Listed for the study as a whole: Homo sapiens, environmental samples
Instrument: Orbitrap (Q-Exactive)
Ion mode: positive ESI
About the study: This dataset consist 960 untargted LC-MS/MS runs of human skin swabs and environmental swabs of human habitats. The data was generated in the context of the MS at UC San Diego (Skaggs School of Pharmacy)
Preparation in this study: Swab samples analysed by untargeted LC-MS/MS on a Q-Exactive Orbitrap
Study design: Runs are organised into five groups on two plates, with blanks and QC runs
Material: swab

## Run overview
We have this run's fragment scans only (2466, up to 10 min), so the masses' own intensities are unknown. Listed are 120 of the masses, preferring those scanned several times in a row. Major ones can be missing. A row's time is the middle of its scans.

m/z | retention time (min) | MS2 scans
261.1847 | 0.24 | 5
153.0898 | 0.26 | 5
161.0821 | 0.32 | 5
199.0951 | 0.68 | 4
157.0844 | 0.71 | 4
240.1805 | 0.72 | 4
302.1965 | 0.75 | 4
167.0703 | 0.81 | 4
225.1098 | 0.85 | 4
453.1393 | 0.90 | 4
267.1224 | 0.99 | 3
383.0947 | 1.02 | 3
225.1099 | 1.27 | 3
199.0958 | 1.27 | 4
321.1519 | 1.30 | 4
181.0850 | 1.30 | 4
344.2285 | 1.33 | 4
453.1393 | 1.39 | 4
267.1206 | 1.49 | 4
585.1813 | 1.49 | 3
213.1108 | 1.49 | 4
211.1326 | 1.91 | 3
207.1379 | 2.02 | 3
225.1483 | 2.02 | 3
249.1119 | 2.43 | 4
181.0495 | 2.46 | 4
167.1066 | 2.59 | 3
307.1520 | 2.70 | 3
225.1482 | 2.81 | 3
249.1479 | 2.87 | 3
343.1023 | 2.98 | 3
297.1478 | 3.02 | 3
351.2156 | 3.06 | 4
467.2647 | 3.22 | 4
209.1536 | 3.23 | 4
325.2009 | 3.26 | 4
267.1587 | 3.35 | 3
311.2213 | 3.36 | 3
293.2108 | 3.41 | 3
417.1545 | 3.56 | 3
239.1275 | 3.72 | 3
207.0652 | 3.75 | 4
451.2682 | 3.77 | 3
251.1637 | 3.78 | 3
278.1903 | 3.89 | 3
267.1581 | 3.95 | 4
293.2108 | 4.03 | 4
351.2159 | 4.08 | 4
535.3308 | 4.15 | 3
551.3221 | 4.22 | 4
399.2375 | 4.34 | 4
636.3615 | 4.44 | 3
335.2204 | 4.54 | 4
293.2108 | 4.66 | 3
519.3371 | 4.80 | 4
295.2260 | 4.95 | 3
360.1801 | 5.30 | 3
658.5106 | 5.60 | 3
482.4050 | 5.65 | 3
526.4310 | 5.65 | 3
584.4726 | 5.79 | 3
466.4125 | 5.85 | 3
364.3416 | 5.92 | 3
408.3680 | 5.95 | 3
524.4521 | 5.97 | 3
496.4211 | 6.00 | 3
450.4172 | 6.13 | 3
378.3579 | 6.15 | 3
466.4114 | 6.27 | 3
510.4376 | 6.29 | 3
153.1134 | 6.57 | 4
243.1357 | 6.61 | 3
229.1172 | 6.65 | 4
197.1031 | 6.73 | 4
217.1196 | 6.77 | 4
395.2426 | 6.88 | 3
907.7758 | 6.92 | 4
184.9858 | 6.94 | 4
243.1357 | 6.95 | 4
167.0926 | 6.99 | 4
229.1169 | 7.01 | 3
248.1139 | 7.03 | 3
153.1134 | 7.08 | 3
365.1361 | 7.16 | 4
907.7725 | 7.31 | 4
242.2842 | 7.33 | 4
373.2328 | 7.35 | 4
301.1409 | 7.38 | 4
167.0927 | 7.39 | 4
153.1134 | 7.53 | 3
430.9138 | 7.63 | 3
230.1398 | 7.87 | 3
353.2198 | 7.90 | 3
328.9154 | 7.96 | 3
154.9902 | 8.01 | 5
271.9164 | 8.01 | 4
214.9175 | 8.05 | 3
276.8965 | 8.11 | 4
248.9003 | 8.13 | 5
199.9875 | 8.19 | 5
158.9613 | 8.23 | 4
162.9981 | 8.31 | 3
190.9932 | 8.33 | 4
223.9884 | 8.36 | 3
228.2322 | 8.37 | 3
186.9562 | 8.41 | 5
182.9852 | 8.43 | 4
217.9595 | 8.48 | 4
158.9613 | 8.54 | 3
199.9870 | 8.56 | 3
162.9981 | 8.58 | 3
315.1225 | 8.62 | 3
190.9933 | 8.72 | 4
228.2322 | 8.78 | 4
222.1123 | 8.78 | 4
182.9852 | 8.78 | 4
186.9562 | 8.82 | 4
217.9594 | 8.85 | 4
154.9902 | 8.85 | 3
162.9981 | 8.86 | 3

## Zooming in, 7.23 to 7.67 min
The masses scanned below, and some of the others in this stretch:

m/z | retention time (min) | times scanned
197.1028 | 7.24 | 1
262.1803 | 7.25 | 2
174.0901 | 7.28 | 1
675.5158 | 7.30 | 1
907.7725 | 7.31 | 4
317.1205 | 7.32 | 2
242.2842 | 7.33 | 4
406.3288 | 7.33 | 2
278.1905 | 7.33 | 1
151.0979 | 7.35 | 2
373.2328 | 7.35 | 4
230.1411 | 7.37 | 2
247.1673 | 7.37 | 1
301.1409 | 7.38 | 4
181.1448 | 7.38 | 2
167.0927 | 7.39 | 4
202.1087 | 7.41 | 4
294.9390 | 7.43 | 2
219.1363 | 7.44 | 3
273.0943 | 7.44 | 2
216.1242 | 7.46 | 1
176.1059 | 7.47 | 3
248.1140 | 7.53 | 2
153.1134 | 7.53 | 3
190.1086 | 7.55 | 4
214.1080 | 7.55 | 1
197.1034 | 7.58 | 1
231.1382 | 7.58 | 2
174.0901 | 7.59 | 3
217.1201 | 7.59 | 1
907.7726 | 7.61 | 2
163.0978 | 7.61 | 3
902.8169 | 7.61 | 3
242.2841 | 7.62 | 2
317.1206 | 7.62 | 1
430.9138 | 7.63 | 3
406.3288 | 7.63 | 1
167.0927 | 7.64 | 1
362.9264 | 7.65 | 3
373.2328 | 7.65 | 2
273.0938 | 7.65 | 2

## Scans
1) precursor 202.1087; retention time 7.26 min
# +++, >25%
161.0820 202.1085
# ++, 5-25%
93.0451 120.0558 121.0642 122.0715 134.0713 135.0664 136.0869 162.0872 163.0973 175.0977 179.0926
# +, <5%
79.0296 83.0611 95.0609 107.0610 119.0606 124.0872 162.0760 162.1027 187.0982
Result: Composition C10H12N5+; not identified further. Confidence 0.99.
Fragment ions:
  202.1085: C10H12N5+ precursor
  175.0977: C9H11N4+ (HCN lost)
  163.0973: C8H11N4+ (C2HN lost)
  161.0820: C8H9N4+ (C2H3N lost)
  136.0869: C7H10N3+ (C3H2N2 lost)
  134.0713: C7H8N3+ (C3H4N2 lost)
  122.0715: C6H8N3+ (C4H4N2 lost)
  120.0558: C6H6N3+ (C4H6N2 lost)
  95.0609: C5H7N2+ (C5H5N3 lost)
  93.0451: C5H5N2+ (C5H7N3 lost)
  79.0296: C4H3N2+ (C6H9N3 lost)

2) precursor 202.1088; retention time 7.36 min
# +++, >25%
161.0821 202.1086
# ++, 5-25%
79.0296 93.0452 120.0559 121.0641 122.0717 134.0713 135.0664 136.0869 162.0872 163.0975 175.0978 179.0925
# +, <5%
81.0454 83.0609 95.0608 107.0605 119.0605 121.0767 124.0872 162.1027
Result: Composition C10H12N5+; not identified further. Confidence 0.99.
Fragment ions:
  202.1086: C10H12N5+ precursor
  175.0978: C9H11N4+ (HCN lost)
  163.0975: C8H11N4+ (C2HN lost)
  161.0821: C8H9N4+ (C2H3N lost)
  136.0869: C7H10N3+ (C3H2N2 lost)
  134.0713: C7H8N3+ (C3H4N2 lost)
  122.0717: C6H8N3+ (C4H4N2 lost)
  120.0559: C6H6N3+ (C4H6N2 lost)
  95.0608: C5H7N2+ (C5H5N3 lost)
  93.0452: C5H5N2+ (C5H7N3 lost)
  79.0296: C4H3N2+ (C6H9N3 lost)

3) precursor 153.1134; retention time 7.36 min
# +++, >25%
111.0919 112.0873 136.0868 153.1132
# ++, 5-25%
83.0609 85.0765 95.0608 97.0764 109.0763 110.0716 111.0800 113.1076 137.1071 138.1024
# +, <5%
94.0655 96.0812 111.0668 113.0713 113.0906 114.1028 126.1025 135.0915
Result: Composition C7H13N4+; not identified further. Confidence 1.00.
Fragment ions:
  153.1132: C7H13N4+ precursor
  136.0868: C7H10N3+ (NH3 lost)
  114.1028: C5H12N3+ (C2HN lost)
  113.1076: C6H13N2+ (CN2 lost)
  112.0873: C5H10N3+ (C2H3N lost)
  111.0919: C6H11N2+ (CH2N2 lost)
  110.0716: C5H8N3+ (C2H5N lost)
  109.0763: C6H9N2+ (CH4N2 lost)
  97.0764: C5H9N2+ (C2H4N2 lost)
  95.0608: C5H7N2+ (C2H6N2 lost)
  85.0765: C4H9N2+ (C3H4N2 lost)
  83.0609: C4H7N2+ (C3H6N2 lost)

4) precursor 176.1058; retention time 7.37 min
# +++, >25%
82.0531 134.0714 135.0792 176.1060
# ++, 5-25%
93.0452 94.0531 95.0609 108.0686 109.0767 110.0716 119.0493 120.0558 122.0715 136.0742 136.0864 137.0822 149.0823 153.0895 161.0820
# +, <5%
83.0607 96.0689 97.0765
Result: Low-mass fragments fit 149.0823 C7H9N4+, 134.0714 C7H8N3+, 122.0715 C6H8N3+, 120.0558 C6H6N3+, 110.0716 C5H8N3+, 109.0767 C6H9N2+.

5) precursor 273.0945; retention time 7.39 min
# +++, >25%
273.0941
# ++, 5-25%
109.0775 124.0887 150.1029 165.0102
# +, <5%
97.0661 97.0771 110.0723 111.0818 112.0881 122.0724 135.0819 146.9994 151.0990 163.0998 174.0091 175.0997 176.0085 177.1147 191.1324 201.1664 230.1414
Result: Low-mass fragments fit 150.1029 C8H12N3+.

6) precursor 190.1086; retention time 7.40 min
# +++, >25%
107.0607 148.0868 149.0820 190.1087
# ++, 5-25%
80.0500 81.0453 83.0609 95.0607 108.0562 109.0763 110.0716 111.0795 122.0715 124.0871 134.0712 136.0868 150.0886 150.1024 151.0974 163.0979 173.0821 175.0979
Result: Composition C9H12N5+; not identified further. Confidence 0.97.
Fragment ions:
  190.1087: C9H12N5+ precursor
  173.0821: C9H9N4+ (NH3 lost)
  163.0979: C8H11N4+ (HCN lost)
  151.0974: C7H11N4+ (C2HN lost)
  150.1024: C8H12N3+ (CN2 lost)
  149.0820: C7H9N4+ (C2H3N lost)
  148.0868: C8H10N3+ (CH2N2 lost)
  136.0868: C7H10N3+ (C2H2N2 lost)
  134.0712: C7H8N3+ (C2H4N2 lost)
  124.0871: C6H10N3+ (C3H2N2 lost)
  122.0715: C6H8N3+ (C3H4N2 lost)
  110.0716: C5H8N3+ (C4H4N2 lost)
  109.0763: C6H9N2+ (C3H3N3 lost)
  108.0562: C5H6N3+ (C4H6N2 lost)
  107.0607: C6H7N2+ (C3H5N3 lost)
  95.0607: C5H7N2+ (C4H5N3 lost)
  83.0609: C4H7N2+ (C5H5N3 lost)
  81.0453: C4H5N2+ (C5H7N3 lost)
  80.0500: C5H6N+ (C4H6N4 lost)

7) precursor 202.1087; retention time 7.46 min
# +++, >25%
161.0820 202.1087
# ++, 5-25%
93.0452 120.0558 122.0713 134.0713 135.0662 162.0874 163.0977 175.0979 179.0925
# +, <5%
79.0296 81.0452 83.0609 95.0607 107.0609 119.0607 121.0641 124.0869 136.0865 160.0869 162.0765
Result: Composition C10H12N5+; not identified further. Confidence 0.99.
Fragment ions:
  202.1087: C10H12N5+ precursor
  175.0979: C9H11N4+ (HCN lost)
  163.0977: C8H11N4+ (C2HN lost)
  161.0820: C8H9N4+ (C2H3N lost)
  136.0865: C7H10N3+ (C3H2N2 lost)
  134.0713: C7H8N3+ (C3H4N2 lost)
  122.0713: C6H8N3+ (C4H4N2 lost)
  120.0558: C6H6N3+ (C4H6N2 lost)
  95.0607: C5H7N2+ (C5H5N3 lost)
  93.0452: C5H5N2+ (C5H7N3 lost)
  79.0296: C4H3N2+ (C6H9N3 lost)

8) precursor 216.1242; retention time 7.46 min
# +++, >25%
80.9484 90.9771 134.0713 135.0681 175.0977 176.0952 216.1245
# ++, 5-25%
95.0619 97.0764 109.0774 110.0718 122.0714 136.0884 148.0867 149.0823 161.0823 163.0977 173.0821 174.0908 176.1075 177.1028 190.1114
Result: Composition C11H14N5+; not identified further. A better scan would help confirm this.

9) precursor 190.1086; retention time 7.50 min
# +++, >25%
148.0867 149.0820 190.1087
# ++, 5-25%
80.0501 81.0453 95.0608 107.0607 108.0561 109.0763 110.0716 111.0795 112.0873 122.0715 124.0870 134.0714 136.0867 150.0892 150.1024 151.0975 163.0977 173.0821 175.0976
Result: Composition C9H12N5+; not identified further. Confidence 0.97.
Fragment ions:
  190.1087: C9H12N5+ precursor
  173.0821: C9H9N4+ (NH3 lost)
  163.0977: C8H11N4+ (HCN lost)
  151.0975: C7H11N4+ (C2HN lost)
  150.1024: C8H12N3+ (CN2 lost)
  149.0820: C7H9N4+ (C2H3N lost)
  148.0867: C8H10N3+ (CH2N2 lost)
  136.0867: C7H10N3+ (C2H2N2 lost)
  134.0714: C7H8N3+ (C2H4N2 lost)
  124.0870: C6H10N3+ (C3H2N2 lost)
  122.0715: C6H8N3+ (C3H4N2 lost)
  112.0873: C5H10N3+ (C4H2N2 lost)
  110.0716: C5H8N3+ (C4H4N2 lost)
  109.0763: C6H9N2+ (C3H3N3 lost)
  108.0561: C5H6N3+ (C4H6N2 lost)
  107.0607: C6H7N2+ (C3H5N3 lost)
  95.0608: C5H7N2+ (C4H5N3 lost)
  81.0453: C4H5N2+ (C5H7N3 lost)
  80.0501: C5H6N+ (C4H6N4 lost)

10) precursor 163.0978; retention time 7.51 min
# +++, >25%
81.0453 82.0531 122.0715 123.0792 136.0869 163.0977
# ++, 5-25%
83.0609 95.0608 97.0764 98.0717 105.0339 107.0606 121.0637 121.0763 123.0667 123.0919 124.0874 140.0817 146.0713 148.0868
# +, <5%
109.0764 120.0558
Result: Composition C8H11N4+; not identified further. Confidence 1.00.
Fragment ions:
  163.0977: C8H11N4+ precursor
  146.0713: C8H8N3+ (NH3 lost)
  136.0869: C7H10N3+ (HCN lost)
  124.0874: C6H10N3+ (C2HN lost)
  122.0715: C6H8N3+ (C2H3N lost)
  121.0763: C7H9N2+ (CH2N2 lost)
  120.0558: C6H6N3+ (C2H5N lost)
  109.0764: C6H9N2+ (C2H2N2 lost)
  107.0606: C6H7N2+ (C2H4N2 lost)
  98.0717: C4H8N3+ (C4H3N lost)
  97.0764: C5H9N2+ (C3H2N2 lost)
  95.0608: C5H7N2+ (C3H4N2 lost)
  83.0609: C4H7N2+ (C4H4N2 lost)
  81.0453: C4H5N2+ (C4H6N2 lost)

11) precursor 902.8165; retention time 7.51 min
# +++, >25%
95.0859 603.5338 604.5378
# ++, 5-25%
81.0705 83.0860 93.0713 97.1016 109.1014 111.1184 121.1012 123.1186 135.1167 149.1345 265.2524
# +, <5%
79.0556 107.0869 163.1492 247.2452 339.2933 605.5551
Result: triacylglycerol; TG 54:3; C57H104O6; [M+NH4]+. Only the total of carbons and double bonds is known.
Fragment ions:
  603.5338: C39H71O4+
  265.2524: C18H33O+
  135.1167: C10H15+
  109.1014: C8H13+
  97.1016: C7H13+
  95.0859: C7H11+
  83.0860: C6H11+
  81.0705: C6H9+

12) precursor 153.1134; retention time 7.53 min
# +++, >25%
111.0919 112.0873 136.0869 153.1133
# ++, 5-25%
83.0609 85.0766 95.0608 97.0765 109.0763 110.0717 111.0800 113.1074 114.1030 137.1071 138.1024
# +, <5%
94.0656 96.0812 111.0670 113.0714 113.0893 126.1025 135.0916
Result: Composition C7H13N4+; not identified further. Confidence 1.00.
Fragment ions:
  153.1133: C7H13N4+ precursor
  136.0869: C7H10N3+ (NH3 lost)
  114.1030: C5H12N3+ (C2HN lost)
  113.1074: C6H13N2+ (CN2 lost)
  112.0873: C5H10N3+ (C2H3N lost)
  111.0919: C6H11N2+ (CH2N2 lost)
  110.0717: C5H8N3+ (C2H5N lost)
  109.0763: C6H9N2+ (CH4N2 lost)
  97.0765: C5H9N2+ (C2H4N2 lost)
  95.0608: C5H7N2+ (C2H6N2 lost)
  85.0766: C4H9N2+ (C3H4N2 lost)
  83.0609: C4H7N2+ (C3H6N2 lost)

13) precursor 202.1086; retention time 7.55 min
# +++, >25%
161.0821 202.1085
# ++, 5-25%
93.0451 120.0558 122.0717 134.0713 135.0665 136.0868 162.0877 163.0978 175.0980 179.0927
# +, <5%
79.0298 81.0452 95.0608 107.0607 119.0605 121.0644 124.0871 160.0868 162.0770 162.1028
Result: Composition C10H12N5+; not identified further. Confidence 0.99.
Fragment ions:
  202.1085: C10H12N5+ precursor
  175.0980: C9H11N4+ (HCN lost)
  163.0978: C8H11N4+ (C2HN lost)
  162.0770: C7H8N5+ (C3H4 lost)
  161.0821: C8H9N4+ (C2H3N lost)
  136.0868: C7H10N3+ (C3H2N2 lost)
  134.0713: C7H8N3+ (C3H4N2 lost)
  122.0717: C6H8N3+ (C4H4N2 lost)
  120.0558: C6H6N3+ (C4H6N2 lost)
  119.0605: C7H7N2+ (C3H5N3 lost)
  93.0451: C5H5N2+ (C5H7N3 lost)
  79.0298: C4H3N2+ (C6H9N3 lost)

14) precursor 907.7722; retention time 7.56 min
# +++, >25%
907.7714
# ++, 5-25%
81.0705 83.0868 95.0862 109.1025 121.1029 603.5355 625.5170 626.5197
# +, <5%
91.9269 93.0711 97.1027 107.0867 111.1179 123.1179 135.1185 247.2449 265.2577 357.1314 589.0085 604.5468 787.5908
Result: Tentative: TG 54:3 (C57H104O6, [M+Na]+).
Fragment ions:
  907.7714: C57H104NaO6+ precursor
  625.5170: C39H70NaO4+
  123.1179: C9H15+
  111.1179: C8H15+
  95.0862: C7H11+
  81.0705: C6H9+

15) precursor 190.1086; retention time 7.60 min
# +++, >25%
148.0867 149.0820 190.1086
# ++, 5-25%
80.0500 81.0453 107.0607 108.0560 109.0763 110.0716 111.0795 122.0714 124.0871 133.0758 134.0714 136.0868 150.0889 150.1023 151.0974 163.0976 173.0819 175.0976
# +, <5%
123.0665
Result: Composition C9H12N5+; not identified further. Confidence 0.97.
Fragment ions:
  190.1086: C9H12N5+ precursor
  173.0819: C9H9N4+ (NH3 lost)
  163.0976: C8H11N4+ (HCN lost)
  151.0974: C7H11N4+ (C2HN lost)
  150.1023: C8H12N3+ (CN2 lost)
  149.0820: C7H9N4+ (C2H3N lost)
  148.0867: C8H10N3+ (CH2N2 lost)
  136.0868: C7H10N3+ (C2H2N2 lost)
  134.0714: C7H8N3+ (C2H4N2 lost)
  133.0758: C8H9N2+ (CH3N3 lost)
  124.0871: C6H10N3+ (C3H2N2 lost)
  122.0714: C6H8N3+ (C3H4N2 lost)
  110.0716: C5H8N3+ (C4H4N2 lost)
  109.0763: C6H9N2+ (C3H3N3 lost)
  108.0560: C5H6N3+ (C4H6N2 lost)
  107.0607: C6H7N2+ (C3H5N3 lost)
  81.0453: C4H5N2+ (C5H7N3 lost)
  80.0500: C5H6N+ (C4H6N4 lost)

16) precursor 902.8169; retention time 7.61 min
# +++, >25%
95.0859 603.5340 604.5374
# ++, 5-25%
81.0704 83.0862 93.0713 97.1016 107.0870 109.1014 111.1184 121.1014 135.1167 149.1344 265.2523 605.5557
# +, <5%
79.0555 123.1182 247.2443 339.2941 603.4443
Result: [M+NH4]+ of TG 54:3, C57H104O6 (rule-based lipid annotation).
Fragment ions:
  603.5340: C39H71O4+
  265.2523: C18H33O+
  135.1167: C10H15+
  109.1014: C8H13+
  97.1016: C7H13+
  95.0859: C7H11+
  83.0862: C6H11+
  81.0704: C6H9+

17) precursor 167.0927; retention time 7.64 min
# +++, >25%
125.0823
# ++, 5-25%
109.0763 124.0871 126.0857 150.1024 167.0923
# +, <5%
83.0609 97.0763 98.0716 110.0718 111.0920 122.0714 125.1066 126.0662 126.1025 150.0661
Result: Ion C7H11N4O+, likely [M+H]+ of C7H10N4O; structure open. Confidence 0.95.
Fragment ions:
  167.0923: C7H11N4O+ precursor
  125.0823: C5H9N4+ (C2H2O lost)
  124.0871: C6H10N3+ (HNCO lost)
  111.0920: C6H11N2+ (CN2O lost)
  109.0763: C6H9N2+ (CH2N2O lost)
Structure candidates for C7H10N4O [M+H]+, most likely first:
  CC(=O)Nc1nc(C)nc(C)n1 (in silico), p=0.06
  CC(=O)Nc1nnc(C)c(C)n1 (in silico), p=0.05
  N-[6-(methylamino)pyrimidin-4-yl]acetamide, CNc1cc(NC(C)=O)ncn1, p=0.04
  something else, p=0.85

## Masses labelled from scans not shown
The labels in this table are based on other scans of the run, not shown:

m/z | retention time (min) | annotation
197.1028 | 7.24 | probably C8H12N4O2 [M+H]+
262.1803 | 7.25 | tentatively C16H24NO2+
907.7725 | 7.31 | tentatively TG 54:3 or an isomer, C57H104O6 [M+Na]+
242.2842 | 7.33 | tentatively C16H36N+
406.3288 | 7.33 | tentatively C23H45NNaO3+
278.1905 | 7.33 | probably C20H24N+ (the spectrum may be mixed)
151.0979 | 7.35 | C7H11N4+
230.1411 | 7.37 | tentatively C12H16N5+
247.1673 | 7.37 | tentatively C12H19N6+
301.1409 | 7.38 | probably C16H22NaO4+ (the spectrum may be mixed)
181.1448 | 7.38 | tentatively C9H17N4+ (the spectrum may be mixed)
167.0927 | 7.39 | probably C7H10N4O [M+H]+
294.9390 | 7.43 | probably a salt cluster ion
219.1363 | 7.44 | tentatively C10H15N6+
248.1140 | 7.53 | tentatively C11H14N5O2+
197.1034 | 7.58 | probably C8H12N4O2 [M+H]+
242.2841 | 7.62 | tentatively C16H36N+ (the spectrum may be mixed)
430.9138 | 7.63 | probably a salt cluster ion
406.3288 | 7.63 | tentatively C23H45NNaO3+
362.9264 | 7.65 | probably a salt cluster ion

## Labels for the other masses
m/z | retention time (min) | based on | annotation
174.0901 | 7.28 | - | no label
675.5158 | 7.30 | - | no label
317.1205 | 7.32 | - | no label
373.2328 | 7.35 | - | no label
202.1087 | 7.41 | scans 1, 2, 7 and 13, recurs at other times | C10H12N5+ (perhaps background, or a peak's tail)
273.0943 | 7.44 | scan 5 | no label
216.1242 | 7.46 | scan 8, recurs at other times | probably C11H14N5+ (perhaps background, or a peak's tail)
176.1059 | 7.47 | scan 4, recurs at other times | no label (perhaps background, or a peak's tail)
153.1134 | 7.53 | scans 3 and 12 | C7H13N4+
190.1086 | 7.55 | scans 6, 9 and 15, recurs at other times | C9H12N5+ (perhaps background, or a peak's tail)
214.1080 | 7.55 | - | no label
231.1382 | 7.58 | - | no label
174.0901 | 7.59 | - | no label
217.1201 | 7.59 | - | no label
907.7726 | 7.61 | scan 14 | tentatively TG 54:3 or an isomer, C57H104O6 [M+Na]+
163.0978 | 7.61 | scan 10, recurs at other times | C8H11N4+ (perhaps background, or a peak's tail)
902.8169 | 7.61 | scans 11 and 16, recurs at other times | TG 54:3, C57H104O6 [M+NH4]+ (perhaps background, or a peak's tail)
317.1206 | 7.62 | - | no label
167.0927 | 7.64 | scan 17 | probably C7H10N4O [M+H]+
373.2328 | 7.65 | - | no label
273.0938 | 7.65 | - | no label